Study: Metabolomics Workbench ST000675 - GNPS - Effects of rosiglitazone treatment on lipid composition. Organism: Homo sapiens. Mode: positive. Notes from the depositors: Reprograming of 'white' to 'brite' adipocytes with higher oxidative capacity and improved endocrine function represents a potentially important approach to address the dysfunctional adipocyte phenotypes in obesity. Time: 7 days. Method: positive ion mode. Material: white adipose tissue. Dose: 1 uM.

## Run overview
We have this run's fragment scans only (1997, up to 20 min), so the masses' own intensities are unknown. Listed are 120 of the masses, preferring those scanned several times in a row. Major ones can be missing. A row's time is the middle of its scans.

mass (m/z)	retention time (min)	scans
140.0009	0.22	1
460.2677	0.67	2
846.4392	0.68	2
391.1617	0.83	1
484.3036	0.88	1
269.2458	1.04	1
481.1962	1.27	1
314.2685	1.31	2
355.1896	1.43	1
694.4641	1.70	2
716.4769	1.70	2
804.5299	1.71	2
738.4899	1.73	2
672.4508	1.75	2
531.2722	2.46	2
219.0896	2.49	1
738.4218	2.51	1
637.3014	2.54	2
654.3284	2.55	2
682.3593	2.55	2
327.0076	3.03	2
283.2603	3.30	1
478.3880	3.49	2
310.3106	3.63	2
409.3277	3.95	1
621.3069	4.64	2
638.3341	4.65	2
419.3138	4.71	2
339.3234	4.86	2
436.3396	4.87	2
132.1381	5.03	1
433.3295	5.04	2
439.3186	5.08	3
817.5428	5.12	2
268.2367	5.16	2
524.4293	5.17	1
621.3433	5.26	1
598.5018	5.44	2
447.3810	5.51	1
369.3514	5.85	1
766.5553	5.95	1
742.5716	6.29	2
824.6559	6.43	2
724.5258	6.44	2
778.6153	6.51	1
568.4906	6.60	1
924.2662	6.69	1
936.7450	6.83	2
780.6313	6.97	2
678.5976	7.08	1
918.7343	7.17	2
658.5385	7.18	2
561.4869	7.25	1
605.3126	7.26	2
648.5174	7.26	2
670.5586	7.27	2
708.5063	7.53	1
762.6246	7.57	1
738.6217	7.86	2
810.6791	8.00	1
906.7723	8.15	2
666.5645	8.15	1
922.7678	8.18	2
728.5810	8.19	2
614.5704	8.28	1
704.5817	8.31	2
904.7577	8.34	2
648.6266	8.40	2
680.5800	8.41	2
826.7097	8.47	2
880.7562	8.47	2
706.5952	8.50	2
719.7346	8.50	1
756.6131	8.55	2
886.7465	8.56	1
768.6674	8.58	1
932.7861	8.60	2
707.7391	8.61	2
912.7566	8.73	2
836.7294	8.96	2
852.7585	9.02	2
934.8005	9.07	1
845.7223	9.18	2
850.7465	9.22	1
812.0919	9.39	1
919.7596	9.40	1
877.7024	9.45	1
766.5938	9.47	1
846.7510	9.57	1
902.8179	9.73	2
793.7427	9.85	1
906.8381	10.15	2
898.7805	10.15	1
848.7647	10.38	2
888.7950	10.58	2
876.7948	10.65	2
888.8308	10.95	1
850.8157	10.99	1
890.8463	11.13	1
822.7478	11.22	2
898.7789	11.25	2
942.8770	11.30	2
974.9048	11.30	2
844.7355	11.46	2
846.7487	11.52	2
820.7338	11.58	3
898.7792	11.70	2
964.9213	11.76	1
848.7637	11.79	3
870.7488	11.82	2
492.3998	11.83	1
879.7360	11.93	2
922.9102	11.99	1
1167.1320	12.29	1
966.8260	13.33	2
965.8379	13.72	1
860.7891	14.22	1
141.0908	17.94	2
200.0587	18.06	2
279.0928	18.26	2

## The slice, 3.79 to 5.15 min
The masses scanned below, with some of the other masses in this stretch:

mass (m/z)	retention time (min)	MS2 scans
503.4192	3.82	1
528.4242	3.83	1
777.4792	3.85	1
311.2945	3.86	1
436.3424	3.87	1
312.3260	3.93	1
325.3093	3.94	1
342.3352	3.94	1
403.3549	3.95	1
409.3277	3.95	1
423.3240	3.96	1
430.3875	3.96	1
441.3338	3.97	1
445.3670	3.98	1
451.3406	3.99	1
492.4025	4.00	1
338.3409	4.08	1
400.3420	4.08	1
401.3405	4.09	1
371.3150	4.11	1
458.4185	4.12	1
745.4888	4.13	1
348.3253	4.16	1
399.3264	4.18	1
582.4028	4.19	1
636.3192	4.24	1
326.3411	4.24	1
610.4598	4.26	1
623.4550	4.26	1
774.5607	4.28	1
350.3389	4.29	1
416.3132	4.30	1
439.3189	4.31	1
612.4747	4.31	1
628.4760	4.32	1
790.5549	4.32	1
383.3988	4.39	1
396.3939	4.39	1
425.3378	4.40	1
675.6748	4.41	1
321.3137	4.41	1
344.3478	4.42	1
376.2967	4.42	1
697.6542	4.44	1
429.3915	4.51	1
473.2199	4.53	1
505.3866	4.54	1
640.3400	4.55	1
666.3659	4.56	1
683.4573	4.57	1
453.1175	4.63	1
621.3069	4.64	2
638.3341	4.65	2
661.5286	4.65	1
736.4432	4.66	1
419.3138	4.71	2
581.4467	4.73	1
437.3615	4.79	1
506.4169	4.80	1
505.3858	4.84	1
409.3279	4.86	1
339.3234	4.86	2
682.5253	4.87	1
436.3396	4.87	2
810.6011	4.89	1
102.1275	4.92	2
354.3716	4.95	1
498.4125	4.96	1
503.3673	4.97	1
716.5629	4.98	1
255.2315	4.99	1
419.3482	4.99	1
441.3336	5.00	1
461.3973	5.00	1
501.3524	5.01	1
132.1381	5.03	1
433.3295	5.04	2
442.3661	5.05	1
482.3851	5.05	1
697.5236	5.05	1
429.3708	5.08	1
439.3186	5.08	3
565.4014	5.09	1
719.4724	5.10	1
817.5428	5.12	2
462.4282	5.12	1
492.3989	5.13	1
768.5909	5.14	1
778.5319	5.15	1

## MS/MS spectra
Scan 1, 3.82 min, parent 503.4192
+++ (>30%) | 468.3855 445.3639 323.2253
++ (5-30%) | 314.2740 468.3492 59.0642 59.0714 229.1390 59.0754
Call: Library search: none. Ranked ion formulas (unconfirmed): C31H55N2O3+, score 0.20. Losses from the precursor: H2O + NH3 to 468.3855.

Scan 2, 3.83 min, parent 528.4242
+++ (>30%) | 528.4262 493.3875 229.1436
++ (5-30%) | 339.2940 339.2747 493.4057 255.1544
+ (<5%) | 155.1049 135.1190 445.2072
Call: Composition C30H58NO6+; not identified further. Confidence 0.99. Likely class: Glycerolipids.
Peak formulas, by exact mass:
  528.4262: C30H58NO6+ precursor
  493.3875: C30H53O5+ loss of H2O + NH3
  229.1436: C12H21O4+

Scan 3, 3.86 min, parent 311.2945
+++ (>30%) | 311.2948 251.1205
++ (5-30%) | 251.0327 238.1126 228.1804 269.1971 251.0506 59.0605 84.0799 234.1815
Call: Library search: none. No confident formula. By mass alone: 84.0799 C5H10N+, 59.0605 C2H7N2+. Possible markers: 84.0799 (lysine or pipecolate immonium).

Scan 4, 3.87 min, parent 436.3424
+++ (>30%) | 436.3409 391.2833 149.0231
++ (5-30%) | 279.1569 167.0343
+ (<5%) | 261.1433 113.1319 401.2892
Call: Likely formula C26H42O4 ([M+NH4]+, ion C26H46NO4+). Confidence 0.94. Likely class: Benzene and substituted derivatives.
Peak formulas, by exact mass:
  436.3409: C26H46NO4+ precursor
  391.2833: C24H39O4+ loss of C2H7N
  279.1569: C16H23O4+
  167.0343: C8H7O4+
  149.0231: C8H5O3+

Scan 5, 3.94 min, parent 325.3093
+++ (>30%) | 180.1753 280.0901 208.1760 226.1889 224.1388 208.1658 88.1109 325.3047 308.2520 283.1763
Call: Tentative composition C21H41O2+. Another ion of the same compound would help confirm this.

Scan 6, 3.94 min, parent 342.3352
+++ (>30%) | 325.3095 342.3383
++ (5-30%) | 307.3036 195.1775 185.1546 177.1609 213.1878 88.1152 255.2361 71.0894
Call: Tentative composition C21H44NO2+. Confidence 0.80.
Peak formulas, by exact mass:
  342.3383: C21H44NO2+ precursor
  325.3095: C21H41O2+ loss of NH3
  185.1546: C11H21O2+

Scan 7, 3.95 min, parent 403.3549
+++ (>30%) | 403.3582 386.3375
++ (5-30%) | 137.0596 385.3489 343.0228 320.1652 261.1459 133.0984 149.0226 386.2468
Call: Tentative composition C27H47O2+.

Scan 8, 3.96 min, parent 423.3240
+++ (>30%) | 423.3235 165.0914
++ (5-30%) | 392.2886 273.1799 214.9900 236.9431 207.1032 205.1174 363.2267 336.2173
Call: Tentative composition C29H43O2+. This scan alone may not settle the call.

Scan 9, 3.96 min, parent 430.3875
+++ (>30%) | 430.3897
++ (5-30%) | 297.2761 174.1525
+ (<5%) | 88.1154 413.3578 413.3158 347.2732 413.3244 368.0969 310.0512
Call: Composition C25H52NO4+; not identified further. This scan alone may not settle the call.

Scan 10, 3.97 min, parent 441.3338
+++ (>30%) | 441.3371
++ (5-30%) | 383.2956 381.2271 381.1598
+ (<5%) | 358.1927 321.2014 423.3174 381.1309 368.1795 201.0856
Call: Tentative composition C29H45O3+.

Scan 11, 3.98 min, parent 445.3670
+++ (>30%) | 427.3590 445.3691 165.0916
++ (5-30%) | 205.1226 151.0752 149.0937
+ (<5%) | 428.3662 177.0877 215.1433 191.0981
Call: Composition C29H49O3+; not identified further. Confidence 1.00. Likely class: Prenol lipids.
Ranked candidates for C29H48O3 [M+H]+:
  Cc1c(C)c2c(c(C)c1O)CCC(C)(CCCC(C)CCCC(C)CCCC(C)C=O)O2 (in silico), p=0.09
  CC(C)=CCCC(C)CCCC(C)CCCC(C)(O)CCC1=C(C)C(=O)C(C)=C(C)C1=O, p=0.03
  other, p=0.88
Peak formulas, by exact mass:
  445.3691: C29H49O3+ precursor
  427.3590: C29H47O2+ loss of H2O
  205.1226: C13H17O2+
  165.0916: C10H13O2+
  151.0752: C9H11O2+

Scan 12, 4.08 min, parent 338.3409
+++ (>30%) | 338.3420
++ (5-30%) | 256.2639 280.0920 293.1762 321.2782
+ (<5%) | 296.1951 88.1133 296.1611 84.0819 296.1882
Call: Tentative composition C22H44NO+. The call may need more than this one scan.

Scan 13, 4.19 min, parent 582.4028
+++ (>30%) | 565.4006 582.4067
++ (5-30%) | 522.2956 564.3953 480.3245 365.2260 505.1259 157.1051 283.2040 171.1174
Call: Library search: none. No confident formula. Losses from the precursor: H2O to 564.3953. By mass alone: 171.1174 C13H15+.

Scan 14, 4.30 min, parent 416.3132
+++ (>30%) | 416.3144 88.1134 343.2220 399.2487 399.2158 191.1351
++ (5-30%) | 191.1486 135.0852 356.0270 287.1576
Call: Composition C26H42NO3+; not identified further. This scan alone may not settle the call.

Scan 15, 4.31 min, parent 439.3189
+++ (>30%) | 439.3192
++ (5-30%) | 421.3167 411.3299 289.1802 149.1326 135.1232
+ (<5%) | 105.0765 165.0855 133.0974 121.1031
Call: Tentative composition C29H43O3+.

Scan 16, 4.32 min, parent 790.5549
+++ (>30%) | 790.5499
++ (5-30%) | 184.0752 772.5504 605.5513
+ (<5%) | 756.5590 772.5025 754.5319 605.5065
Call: [M+H]+ of PS 36:1, C42H80NO10P (rule-based lipid annotation).
Peak formulas, by exact mass:
  790.5499: C42H81NO10P+ precursor
  772.5504: C42H79NO9P+ loss of H2O
  754.5319: C42H77NO8P+ loss of 2 H2O
  605.5513: C39H73O4+

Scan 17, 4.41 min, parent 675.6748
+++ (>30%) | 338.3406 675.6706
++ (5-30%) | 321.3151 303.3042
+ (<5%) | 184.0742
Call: Composition C44H87N2O2+; not identified further. Confidence 0.98.
Peak formulas, by exact mass:
  675.6706: C44H87N2O2+ precursor
  338.3406: C22H44NO+
  321.3151: C22H41O+
  303.3042: C22H39+

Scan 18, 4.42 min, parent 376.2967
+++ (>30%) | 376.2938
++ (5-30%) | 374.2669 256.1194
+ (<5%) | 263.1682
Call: Tentative composition C22H43KNO+. Another ion of the same compound would help confirm this.

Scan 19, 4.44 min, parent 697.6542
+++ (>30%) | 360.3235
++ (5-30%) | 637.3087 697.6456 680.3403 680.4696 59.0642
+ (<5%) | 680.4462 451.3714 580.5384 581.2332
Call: Composition C44H86N2NaO2+; not identified further. Another ion of the same compound would help confirm this. Confidence 0.96.

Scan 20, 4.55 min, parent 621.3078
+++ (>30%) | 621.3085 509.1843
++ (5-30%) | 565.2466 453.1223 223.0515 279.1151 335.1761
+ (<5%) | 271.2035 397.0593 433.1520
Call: Likely formula C33H50O7P2 ([M+H]+, ion C33H51O7P2+). Confidence 0.94. Likely class: Benzene and substituted derivatives.
Peak formulas, by exact mass:
  621.3085: C33H51O7P2+ precursor
  565.2466: C29H43O7P2+ loss of C4H8
  509.1843: C25H35O7P2+
  453.1223: C21H27O7P2+
  433.1520: C19H31O7P2+
  397.0593: C17H19O7P2+
  271.2035: C19H27O+
  223.0515: C11H12O3P+

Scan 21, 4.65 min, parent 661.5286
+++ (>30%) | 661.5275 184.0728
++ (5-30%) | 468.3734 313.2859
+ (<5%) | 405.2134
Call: Tentative composition C36H74N2O6P+. Confidence 0.53.
Peak formulas, by exact mass:
  661.5275: C36H74N2O6P+ precursor
  313.2859: C18H37N2O2+
  184.0728: C5H15NO4P+

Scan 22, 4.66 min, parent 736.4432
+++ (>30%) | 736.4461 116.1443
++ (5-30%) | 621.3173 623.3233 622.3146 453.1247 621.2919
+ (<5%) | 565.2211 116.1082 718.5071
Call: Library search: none. No confident formula. By mass alone: 116.1443 C7H18N+, 116.1082 C6H14NO+.

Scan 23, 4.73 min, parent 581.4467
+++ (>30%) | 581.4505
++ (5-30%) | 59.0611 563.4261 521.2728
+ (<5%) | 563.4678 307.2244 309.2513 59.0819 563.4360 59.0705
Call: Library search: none. No confident formula. Losses from the precursor: H2O to 563.4360. By mass alone: 59.0611 C2H7N2+.

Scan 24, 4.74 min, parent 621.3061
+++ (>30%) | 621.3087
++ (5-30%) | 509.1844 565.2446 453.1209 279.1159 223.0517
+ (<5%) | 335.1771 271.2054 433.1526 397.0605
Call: Likely formula C33H50O7P2 ([M+H]+, ion C33H51O7P2+). Confidence 0.94. Likely class: Benzene and substituted derivatives.
Peak formulas, by exact mass:
  621.3087: C33H51O7P2+ precursor
  565.2446: C29H43O7P2+ loss of C4H8
  509.1844: C25H35O7P2+
  453.1209: C21H27O7P2+
  433.1526: C19H31O7P2+
  397.0605: C17H19O7P2+
  271.2054: C19H27O+
  223.0517: C11H12O3P+

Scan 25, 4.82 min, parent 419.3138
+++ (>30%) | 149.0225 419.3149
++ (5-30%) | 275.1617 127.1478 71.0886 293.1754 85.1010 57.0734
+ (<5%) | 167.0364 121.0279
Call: Composition C26H43O4+; not identified further. Confidence 0.99. Likely class: Benzene and substituted derivatives.
Peak formulas, by exact mass:
  419.3149: C26H43O4+ precursor
  293.1754: C17H25O4+
  275.1617: C17H23O3+
  149.0225: C8H5O3+
  127.1478: C9H19+
  85.1010: C6H13+

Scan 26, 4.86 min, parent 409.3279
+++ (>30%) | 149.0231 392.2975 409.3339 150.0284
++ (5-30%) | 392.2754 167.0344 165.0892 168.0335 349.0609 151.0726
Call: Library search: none. No confident formula.

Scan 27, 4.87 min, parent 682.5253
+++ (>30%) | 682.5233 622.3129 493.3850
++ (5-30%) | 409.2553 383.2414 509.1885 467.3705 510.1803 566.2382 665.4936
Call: Composition C39H72NO8+; not identified further.

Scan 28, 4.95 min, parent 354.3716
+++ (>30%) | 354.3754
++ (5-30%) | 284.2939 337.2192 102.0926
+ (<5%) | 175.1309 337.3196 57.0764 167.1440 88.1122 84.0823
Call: [M+H]+ of C23H47NO; probably amylamine-C18:0, CCCCCCCCCCCCCCCCCC(=O)NCCCCC or a near isomer. Confidence 0.72.
Ranked candidates for C23H47NO [M+H]+:
  amylamine-C18:0, CCCCCCCCCCCCCCCCCC(=O)NCCCCC, p=0.11
  N-octadecylpentanamide, CCCCCCCCCCCCCCCCCCNC(=O)CCCC, p=0.07
  N-pentan-3-yloctadecanamide, CCCCCCCCCCCCCCCCCC(=O)NC(CC)CC, p=0.06
  N-(3-methylbutyl)octadecanamide, CCCCCCCCCCCCCCCCCC(=O)NCCC(C)C, p=0.04
  other, p=0.72
Peak formulas, by exact mass:
  354.3754: C23H48NO+ precursor
  284.2939: C18H38NO+ loss of C5H10
  167.1440: C11H19O+
  102.0926: C5H12NO+
  88.1122: C5H14N+

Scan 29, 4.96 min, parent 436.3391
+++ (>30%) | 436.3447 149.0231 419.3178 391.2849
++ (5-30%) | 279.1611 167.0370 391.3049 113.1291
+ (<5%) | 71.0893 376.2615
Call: Likely formula C26H42O4 ([M+NH4]+, ion C26H46NO4+). Confidence 0.92. Likely class: Benzene and substituted derivatives.
Peak formulas, by exact mass:
  436.3447: C26H46NO4+ precursor
  419.3178: C26H43O4+ loss of NH3
  391.2849: C24H39O4+ loss of C2H7N
  279.1611: C16H23O4+
  149.0231: C8H5O3+

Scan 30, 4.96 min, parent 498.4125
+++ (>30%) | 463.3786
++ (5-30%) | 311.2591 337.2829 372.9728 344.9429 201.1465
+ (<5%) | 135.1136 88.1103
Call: Tentative composition C29H56NO5+.
Peak formulas, by exact mass:
  463.3786: C29H51O4+ loss of H2O + NH3
  311.2591: C19H35O3+

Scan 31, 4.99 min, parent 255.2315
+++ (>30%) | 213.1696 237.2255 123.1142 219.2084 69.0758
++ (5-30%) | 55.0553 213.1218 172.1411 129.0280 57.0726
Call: Likely formula C16H30O2 ([M+H]+, ion C16H31O2+).

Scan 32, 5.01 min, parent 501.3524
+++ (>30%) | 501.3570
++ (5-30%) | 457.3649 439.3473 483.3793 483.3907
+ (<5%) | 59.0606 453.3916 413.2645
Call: Tentative composition C29H50NaO5+. Another ion of the same compound would help confirm this.

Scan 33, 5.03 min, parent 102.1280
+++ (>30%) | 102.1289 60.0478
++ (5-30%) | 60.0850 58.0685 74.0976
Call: Tentative composition C6H16N+.

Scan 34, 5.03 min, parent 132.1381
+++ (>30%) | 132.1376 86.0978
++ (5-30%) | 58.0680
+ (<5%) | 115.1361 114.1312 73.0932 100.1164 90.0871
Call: Likely formula C7H17NO ([M+H]+, ion C7H18NO+). Confidence 0.90.
Peak formulas, by exact mass:
  132.1376: C7H18NO+ precursor
  86.0978: C5H12N+ loss of C2H6O

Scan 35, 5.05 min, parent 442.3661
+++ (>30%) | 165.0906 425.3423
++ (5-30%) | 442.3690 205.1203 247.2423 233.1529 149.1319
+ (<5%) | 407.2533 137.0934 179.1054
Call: [M+NH4]+ of C29H44O2; best candidate, uncertain: alpha-Tocotrienol, CC(C)=CCCC(C)=CCCC(C)=CCCC1(C)CCc2c(C)c(O)c(C)c(C)c2O1. Confidence 0.61.
Ranked candidates for C29H44O2 [M+NH4]+:
  alpha-Tocotrienol, CC(C)=CCCC(C)=CCCC(C)=CCCC1(C)CCc2c(C)c(O)c(C)c(C)c2O1, p=0.61
  COc1cc2c(c(C)c1C)OC(C)(CCC=C(C)CCC=C(C)CCC=C(C)C)CC2, p=0.03
  other, p=0.36
Peak formulas, by exact mass:
  442.3690: C29H48NO2+ precursor
  425.3423: C29H45O2+ loss of NH3
  247.2423: C18H31+
  233.1529: C15H21O2+
  165.0906: C10H13O2+
  149.1319: C11H17+

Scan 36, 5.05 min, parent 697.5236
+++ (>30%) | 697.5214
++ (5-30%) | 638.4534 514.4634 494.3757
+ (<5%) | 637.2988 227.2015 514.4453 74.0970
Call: Probably SM 32:1;O2, C37H75N2O6P, as [M+Na]+. Confidence 0.85.
Peak formulas, by exact mass:
  697.5214: C37H75N2NaO6P+ precursor
  638.4534: C34H66NNaO6P+ loss of C3H9N
  494.3757: C27H54NNaO3P+
  227.2015: C14H27O2+

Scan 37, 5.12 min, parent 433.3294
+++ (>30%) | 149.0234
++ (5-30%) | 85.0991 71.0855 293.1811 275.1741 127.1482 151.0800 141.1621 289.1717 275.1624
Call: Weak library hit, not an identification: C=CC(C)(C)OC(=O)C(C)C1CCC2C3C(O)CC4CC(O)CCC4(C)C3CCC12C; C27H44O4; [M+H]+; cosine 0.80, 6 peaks. Ranked ion formulas (unconfirmed): C27H45O4+, score 0.55. Assuming C27H45O4+: assigned ions: 275.1624 C17H23O3+, 149.0234 C8H5O3+, 127.1482 C9H19+, 71.0855 C5H11+.

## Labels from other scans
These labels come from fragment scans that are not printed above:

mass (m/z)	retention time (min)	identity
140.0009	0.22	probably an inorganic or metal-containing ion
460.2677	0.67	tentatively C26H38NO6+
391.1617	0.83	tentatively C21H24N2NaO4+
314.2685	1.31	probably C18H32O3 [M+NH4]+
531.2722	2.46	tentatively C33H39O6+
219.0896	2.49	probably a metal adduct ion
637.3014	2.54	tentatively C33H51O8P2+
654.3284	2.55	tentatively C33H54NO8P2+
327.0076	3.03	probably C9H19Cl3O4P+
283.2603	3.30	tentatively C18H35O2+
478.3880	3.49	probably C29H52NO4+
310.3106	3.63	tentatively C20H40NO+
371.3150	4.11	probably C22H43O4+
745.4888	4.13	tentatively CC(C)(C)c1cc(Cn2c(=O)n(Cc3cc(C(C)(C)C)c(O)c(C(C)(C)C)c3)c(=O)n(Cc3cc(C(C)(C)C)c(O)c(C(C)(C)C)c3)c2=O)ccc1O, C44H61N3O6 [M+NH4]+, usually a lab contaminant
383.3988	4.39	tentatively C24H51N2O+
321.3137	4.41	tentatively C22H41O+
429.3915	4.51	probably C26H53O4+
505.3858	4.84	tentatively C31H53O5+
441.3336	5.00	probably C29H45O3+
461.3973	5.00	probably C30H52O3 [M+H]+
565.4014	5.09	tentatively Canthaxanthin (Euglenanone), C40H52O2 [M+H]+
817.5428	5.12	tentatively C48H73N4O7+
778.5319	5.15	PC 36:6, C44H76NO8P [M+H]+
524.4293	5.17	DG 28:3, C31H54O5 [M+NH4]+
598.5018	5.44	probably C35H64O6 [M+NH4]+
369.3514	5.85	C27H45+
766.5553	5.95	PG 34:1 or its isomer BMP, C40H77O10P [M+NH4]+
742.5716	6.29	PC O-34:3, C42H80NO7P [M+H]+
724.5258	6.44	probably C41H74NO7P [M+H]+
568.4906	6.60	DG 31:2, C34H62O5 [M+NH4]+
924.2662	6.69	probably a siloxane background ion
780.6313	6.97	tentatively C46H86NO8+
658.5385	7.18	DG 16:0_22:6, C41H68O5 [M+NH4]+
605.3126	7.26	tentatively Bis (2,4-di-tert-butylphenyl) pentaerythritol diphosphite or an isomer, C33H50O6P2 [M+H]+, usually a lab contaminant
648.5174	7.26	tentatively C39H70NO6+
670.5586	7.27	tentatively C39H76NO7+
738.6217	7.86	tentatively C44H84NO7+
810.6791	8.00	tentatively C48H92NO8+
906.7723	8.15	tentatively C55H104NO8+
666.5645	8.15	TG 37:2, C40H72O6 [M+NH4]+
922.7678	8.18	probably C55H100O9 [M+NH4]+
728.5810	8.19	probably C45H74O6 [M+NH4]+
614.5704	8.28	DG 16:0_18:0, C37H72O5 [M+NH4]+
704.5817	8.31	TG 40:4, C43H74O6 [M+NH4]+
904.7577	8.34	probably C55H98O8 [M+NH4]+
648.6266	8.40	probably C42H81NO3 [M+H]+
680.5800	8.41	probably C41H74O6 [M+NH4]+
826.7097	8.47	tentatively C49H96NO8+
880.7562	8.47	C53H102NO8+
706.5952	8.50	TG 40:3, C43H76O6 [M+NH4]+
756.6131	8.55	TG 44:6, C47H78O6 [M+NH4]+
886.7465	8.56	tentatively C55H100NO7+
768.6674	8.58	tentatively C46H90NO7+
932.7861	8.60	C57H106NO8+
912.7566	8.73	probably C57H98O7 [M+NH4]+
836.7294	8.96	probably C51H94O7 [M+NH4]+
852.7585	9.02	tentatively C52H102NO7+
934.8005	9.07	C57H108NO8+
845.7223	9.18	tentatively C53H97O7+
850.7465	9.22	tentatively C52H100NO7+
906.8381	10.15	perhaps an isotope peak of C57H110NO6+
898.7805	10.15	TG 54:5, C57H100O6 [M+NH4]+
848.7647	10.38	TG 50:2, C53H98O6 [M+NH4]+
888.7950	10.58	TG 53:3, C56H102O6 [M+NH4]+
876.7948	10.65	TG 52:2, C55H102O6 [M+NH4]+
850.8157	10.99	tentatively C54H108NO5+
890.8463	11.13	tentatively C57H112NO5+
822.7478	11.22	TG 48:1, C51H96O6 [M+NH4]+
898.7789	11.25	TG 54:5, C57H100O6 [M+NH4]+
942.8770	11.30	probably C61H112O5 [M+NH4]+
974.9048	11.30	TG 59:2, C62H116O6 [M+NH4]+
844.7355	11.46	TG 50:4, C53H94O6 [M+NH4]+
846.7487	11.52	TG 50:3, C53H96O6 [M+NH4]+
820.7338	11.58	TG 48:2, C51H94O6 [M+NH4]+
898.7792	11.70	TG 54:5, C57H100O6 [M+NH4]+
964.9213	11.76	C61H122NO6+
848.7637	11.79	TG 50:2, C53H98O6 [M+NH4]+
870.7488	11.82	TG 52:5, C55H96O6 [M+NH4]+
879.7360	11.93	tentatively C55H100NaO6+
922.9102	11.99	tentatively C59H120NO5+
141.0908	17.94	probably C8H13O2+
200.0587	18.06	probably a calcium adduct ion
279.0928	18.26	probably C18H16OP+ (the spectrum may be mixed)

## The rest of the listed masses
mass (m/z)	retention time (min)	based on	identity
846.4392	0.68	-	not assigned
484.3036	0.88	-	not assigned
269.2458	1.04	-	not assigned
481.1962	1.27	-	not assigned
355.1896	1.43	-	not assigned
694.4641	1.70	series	likely a PEG-type polymer or detergent, one of a series with steps of C2H4O
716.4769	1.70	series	likely a PEG-type polymer or detergent, one of a series with steps of C2H4O
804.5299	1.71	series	likely a PEG-type polymer or detergent, one of a series with steps of C2H4O
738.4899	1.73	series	likely a PEG-type polymer or detergent, one of a series with steps of C2H4O
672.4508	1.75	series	likely a PEG-type polymer or detergent, one of a series with steps of C2H4O
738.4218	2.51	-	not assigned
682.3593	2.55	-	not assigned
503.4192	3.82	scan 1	not assigned
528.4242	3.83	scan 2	C30H58NO6+
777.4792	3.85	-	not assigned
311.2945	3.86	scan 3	not assigned
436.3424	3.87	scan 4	probably C26H42O4 [M+NH4]+
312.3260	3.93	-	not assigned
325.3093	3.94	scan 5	tentatively C21H41O2+
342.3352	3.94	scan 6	tentatively C21H44NO2+
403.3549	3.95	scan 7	tentatively C27H47O2+
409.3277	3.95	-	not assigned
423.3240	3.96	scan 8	tentatively C29H43O2+
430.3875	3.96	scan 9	probably C25H52NO4+
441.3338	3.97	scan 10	tentatively C29H45O3+
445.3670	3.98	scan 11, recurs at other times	C29H49O3+ (perhaps background, or a peak's tail)
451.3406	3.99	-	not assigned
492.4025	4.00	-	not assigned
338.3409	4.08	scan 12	tentatively C22H44NO+
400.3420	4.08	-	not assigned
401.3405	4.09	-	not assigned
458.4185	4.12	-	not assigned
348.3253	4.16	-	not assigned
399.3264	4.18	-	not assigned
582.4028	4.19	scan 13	not assigned
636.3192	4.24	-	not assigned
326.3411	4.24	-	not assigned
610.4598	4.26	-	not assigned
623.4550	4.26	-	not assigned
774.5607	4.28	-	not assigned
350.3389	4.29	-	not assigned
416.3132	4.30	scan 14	probably C26H42NO3+
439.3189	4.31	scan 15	tentatively C29H43O3+
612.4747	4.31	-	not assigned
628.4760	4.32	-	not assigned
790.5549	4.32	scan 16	PS 36:1, C42H80NO10P [M+H]+
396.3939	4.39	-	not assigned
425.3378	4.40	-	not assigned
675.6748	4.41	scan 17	C44H87N2O2+
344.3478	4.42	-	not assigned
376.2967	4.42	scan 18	tentatively C22H43KNO+
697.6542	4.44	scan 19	probably C44H86N2NaO2+
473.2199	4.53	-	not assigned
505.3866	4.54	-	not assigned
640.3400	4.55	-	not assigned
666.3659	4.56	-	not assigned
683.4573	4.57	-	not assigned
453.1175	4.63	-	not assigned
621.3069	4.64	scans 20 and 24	probably C33H50O7P2 [M+H]+
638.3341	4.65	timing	probably [M+NH4]+ of the molecule that gives 621.3069 (C33H50O7P2)
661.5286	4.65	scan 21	tentatively C36H74N2O6P+
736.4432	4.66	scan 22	not assigned
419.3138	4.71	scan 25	C26H43O4+
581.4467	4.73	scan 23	not assigned
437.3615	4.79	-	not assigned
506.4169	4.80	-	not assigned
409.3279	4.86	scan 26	not assigned
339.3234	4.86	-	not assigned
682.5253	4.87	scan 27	probably C39H72NO8+
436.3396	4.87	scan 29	probably C26H42O4 [M+NH4]+
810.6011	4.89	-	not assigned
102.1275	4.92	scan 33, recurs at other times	tentatively C6H16N+ (perhaps background, or a peak's tail)
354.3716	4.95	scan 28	likely amylamine-C18:0 or an isomer, C23H47NO [M+H]+
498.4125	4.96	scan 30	tentatively C29H56NO5+
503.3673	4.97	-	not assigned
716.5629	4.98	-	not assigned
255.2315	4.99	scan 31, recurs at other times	probably C16H30O2 [M+H]+ (perhaps background, or a peak's tail)
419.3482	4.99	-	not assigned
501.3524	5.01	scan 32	tentatively C29H50NaO5+
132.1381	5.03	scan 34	probably C7H17NO [M+H]+
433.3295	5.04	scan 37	not assigned
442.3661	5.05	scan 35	tentatively alpha-Tocotrienol, C29H44O2 [M+NH4]+
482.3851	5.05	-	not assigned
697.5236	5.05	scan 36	likely SM 32:1;O2, C37H75N2O6P [M+Na]+
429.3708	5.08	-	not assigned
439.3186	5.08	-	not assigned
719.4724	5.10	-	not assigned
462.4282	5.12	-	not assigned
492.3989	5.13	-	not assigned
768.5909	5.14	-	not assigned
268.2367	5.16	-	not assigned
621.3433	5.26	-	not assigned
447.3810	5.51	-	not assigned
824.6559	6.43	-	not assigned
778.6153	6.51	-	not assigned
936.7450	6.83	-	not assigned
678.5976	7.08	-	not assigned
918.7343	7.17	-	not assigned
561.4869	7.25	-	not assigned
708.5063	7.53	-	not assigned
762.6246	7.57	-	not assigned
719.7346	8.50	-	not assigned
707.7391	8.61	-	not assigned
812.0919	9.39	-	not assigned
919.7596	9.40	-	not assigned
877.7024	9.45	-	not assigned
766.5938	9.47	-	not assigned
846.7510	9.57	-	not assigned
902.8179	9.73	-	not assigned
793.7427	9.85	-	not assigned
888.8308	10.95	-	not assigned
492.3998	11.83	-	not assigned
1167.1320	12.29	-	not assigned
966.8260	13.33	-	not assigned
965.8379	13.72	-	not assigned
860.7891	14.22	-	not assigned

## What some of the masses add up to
- At 4.64 min, 2 masses probably come from one molecule, C33H50O7P2: 621.3069 [M+H]+ and 638.3341 [M+NH4]+.